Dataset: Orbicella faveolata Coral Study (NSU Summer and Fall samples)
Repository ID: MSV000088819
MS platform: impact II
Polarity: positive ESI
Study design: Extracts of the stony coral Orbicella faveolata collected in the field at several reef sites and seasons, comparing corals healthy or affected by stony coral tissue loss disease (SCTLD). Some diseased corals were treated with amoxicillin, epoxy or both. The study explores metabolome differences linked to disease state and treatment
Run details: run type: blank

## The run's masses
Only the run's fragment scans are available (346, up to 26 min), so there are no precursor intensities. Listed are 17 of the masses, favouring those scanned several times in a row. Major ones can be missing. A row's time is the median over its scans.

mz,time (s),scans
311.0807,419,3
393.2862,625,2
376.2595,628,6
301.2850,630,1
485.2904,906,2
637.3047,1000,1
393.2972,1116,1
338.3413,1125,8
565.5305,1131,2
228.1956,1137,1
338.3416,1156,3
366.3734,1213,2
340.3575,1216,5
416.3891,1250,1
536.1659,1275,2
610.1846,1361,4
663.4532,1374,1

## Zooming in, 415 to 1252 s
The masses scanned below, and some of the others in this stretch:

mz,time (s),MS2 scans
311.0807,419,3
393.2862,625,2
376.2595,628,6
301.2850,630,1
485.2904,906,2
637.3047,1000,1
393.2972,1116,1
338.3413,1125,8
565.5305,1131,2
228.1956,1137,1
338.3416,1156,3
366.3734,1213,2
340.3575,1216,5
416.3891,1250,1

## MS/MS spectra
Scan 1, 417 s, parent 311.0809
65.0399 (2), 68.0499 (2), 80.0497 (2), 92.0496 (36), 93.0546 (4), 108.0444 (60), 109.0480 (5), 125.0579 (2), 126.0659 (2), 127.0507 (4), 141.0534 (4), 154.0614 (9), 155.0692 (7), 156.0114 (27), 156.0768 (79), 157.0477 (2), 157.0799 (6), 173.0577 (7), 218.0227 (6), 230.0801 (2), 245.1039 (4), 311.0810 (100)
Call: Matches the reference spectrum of Sulfadimethoxine. Formula C12H14N4O4S, ion [M+H]+, structure COc1cc(NS(=O)(=O)c2ccc(N)cc2)nc(OC)n1. Ambiguous: Sulfadoxine (COc1ncnc(NS(=O)(=O)c2ccc(N)cc2)c1OC) fits too.
Peak formulas, by exact mass: 68.0499 C4H6N+; 80.0497 C5H6N+; 92.0496 C6H6N+; 108.0444 C6H6NO+; 126.0659 C5H8N3O+; 127.0507 C5H7N2O2+; 156.0114 C6H6NO2S+; 156.0768 C6H10N3O2+; 218.0227 C6H8N3O4S+ (C6H7N lost); 245.1039 C12H13N4O2+ (H2O2S lost); 311.0810 precursor

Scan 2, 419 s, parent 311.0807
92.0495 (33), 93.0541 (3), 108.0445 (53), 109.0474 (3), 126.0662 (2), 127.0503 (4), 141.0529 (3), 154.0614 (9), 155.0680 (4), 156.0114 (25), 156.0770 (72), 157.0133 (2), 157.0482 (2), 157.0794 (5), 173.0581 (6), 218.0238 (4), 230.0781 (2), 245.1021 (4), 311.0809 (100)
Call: Neutral formula C12H14N4O4S ([M+H]+); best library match Sulfadimethoxine, SMILES c1cc(N)ccc1S(=O)(=O)Nc1cc(OC)nc(OC)n1. The isomer Sulfadoxine (COc1ncnc(NS(=O)(=O)c2ccc(N)cc2)c1OC) fits about as well.
Peak formulas, by exact mass: 92.0495 C6H6N+; 108.0445 C6H6NO+; 126.0662 C5H8N3O+; 127.0503 C5H7N2O2+; 156.0114 C6H6NO2S+; 156.0770 C6H10N3O2+; 218.0238 C6H8N3O4S+ (C6H7N lost); 311.0809 precursor

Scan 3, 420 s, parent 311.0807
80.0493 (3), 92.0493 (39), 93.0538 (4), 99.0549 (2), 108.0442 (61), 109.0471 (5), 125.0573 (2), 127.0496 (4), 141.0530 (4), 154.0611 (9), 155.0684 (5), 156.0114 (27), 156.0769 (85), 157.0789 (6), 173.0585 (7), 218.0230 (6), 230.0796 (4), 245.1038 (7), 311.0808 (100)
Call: Level 2: Sulfadimethoxine | C12H14N4O4S | [M+H]+ | COc1cc(NS(=O)(=O)c2ccc(N)cc2)nc(OC)n1 Alternative with the same formula: Sulfadoxine (COc1ncnc(NS(=O)(=O)c2ccc(N)cc2)c1OC). (Benzene and substituted derivatives).
Peak formulas, by exact mass: 80.0493 C5H6N+; 92.0493 C6H6N+; 108.0442 C6H6NO+; 127.0496 C5H7N2O2+; 156.0114 C6H6NO2S+; 156.0769 C6H10N3O2+; 218.0230 C6H8N3O4S+ (C6H7N lost); 245.1038 C12H13N4O2+ (H2O2S lost); 311.0808 precursor

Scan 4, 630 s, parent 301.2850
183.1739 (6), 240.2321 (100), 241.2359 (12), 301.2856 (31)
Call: [M+H]+ of C17H36N2O2; probably lauramidopropyl dimethylamine oxide, CCCCCCCCCCCC(=O)NCCC[N+](C)(C)[O-] or a near isomer.
Peak formulas, by exact mass: 183.1739 C12H23O+; 240.2321 C15H30NO+ (C2H7NO lost); 301.2856 precursor

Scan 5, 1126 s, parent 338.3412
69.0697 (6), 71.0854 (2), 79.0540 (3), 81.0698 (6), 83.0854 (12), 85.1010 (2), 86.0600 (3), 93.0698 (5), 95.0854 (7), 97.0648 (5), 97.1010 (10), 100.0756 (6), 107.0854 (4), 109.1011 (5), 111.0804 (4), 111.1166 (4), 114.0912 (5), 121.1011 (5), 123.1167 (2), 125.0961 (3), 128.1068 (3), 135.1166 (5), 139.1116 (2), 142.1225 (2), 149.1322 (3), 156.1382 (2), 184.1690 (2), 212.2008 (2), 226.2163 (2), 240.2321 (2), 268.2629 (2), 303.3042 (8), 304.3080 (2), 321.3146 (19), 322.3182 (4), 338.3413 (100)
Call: FA 22:1 amide, C22H43NO, [M+H]+ (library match).
Peak formulas, by exact mass: 81.0698 C6H9+; 83.0854 C6H11+; 85.1010 C6H13+; 86.0600 C4H8NO+; 93.0698 C7H9+; 95.0854 C7H11+; 97.0648 C6H9O+; 97.1010 C7H13+; 100.0756 C5H10NO+; 107.0854 C8H11+; 109.1011 C8H13+; 111.0804 C7H11O+; 111.1166 C8H15+; 114.0912 C6H12NO+; 121.1011 C9H13+; 123.1167 C9H15+; 125.0961 C8H13O+; 128.1068 C7H14NO+; 135.1166 C10H15+; 139.1116 C9H15O+; 142.1225 C8H16NO+; 149.1322 C11H17+; 156.1382 C9H18NO+; 184.1690 C11H22NO+; 212.2008 C13H26NO+; 226.2163 C14H28NO+; 240.2321 C15H30NO+ (C7H14 lost); 268.2629 C17H34NO+ (C5H10 lost); 303.3042 C22H39+ (H2O + NH3 lost); 321.3146 C22H41O+ (NH3 lost); 338.3413 precursor

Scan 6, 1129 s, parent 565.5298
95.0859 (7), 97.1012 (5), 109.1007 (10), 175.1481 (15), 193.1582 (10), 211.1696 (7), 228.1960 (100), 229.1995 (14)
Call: Ion C35H69N2O3+; neutral C35H68N2O3, RDBE 3; structure open.
Peak formulas, by exact mass: 95.0859 C7H11+; 97.1012 C7H13+; 109.1007 C8H13+; 175.1481 C13H19+; 193.1582 C13H21O+; 211.1696 C13H23O2+; 228.1960 C13H26NO2+

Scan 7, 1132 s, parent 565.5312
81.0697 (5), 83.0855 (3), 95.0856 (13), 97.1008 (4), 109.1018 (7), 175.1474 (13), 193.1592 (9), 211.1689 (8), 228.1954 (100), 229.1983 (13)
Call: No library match. Candidate ion formulas, none certain: C35H69N2O3+, score 0.63. If right, neutral C35H68N2O3, [M+H]+. Assuming C35H69N2O3+: peaks explained: 228.1954 C13H26NO2+, 211.1689 C13H23O2+, 193.1592 C13H21O+, 175.1474 C13H19+, 109.1018 C8H13+, 95.0856 C7H11+, 81.0697 C6H9+.

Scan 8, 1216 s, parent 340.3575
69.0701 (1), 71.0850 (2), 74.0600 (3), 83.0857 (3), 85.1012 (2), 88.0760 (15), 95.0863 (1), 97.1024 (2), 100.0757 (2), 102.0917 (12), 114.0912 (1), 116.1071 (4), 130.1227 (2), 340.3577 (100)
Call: Tentatively Docosanamide, CCCCCCCCCCCCCCCCCCCCCC(N)=O or a related isomer (C22H45NO, [M+H]+). Likely class: Fatty Acyls.
Peak formulas, by exact mass: 69.0701 C5H9+; 71.0850 C5H11+; 74.0600 C3H8NO+; 83.0857 C6H11+; 85.1012 C6H13+; 88.0760 C4H10NO+; 95.0863 C7H11+; 100.0757 C5H10NO+; 102.0917 C5H12NO+; 114.0912 C6H12NO+; 116.1071 C6H14NO+; 130.1227 C7H16NO+; 340.3577 precursor

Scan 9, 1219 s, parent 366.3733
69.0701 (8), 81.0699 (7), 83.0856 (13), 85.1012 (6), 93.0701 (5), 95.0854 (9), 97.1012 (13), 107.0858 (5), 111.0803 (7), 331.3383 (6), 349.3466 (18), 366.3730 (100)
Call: Composition C24H48NO+; not identified further. Likely class: Fatty Acyls.
Peak formulas, by exact mass: 69.0701 C5H9+; 81.0699 C6H9+; 83.0856 C6H11+; 85.1012 C6H13+; 93.0701 C7H9+; 95.0854 C7H11+; 97.1012 C7H13+; 107.0858 C8H11+; 111.0803 C7H11O+; 349.3466 C24H45O+ (NH3 lost); 366.3730 precursor

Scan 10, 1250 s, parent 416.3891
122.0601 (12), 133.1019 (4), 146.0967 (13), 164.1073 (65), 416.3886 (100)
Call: Best ion formula, uncertain: C28H50NO+.
Possible structures for C28H49NO [M+H]+ (probability): 4-(docos-13-enylamino)phenol, CCCCCCCCC=CCCCCCCCCCCCCNc1ccc(O)cc1, p=33%; 1,2,4,5-tetramethyl-3-nitroso-6-octadecylbenzene, CCCCCCCCCCCCCCCCCCc1c(C)c(C)c(N=O)c(C)c1C, p=11%; not listed, p=56%
Peak formulas, by exact mass: 122.0601 C7H8NO+; 133.1019 C10H13+; 146.0967 C10H12N+; 164.1073 C10H14NO+; 416.3886 precursor

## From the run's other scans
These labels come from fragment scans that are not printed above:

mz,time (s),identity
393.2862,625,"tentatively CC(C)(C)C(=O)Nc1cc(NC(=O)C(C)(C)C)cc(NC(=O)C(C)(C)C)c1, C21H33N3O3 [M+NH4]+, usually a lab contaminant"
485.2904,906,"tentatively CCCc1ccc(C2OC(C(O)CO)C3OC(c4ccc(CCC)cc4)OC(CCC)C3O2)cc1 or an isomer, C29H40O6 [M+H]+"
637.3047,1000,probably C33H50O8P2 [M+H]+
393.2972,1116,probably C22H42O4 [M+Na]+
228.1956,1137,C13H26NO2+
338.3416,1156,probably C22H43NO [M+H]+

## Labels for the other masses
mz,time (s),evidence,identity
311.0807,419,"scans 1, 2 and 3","putatively Sulfadimethoxine or an isomer, C12H14N4O4S [M+H]+, often an added standard"
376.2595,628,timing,"probably [M+H]+ of the molecule that gives 393.2862 (C21H33N3O3), usually a lab contaminant"
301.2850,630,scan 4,"likely lauramidopropyl dimethylamine oxide or an isomer, C17H36N2O2 [M+H]+, usually a lab contaminant"
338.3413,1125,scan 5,"putatively FA 22:1 amide, C22H43NO [M+H]+, usually a lab contaminant"
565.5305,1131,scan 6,C35H69N2O3+
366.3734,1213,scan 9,C24H48NO+
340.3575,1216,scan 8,"tentatively Docosanamide or an isomer, C22H45NO [M+H]+, usually a lab contaminant"
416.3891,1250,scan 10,tentatively C28H50NO+

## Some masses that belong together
- At 625 s, 2 masses probably come from one molecule, tentatively CC(C)(C)C(=O)Nc1cc(NC(=O)C(C)(C)C)cc(NC(=O)C(C)(C)C)c1 (C21H33N3O3), usually a lab contaminant: 393.2862 [M+NH4]+ and 376.2595 [M+H]+.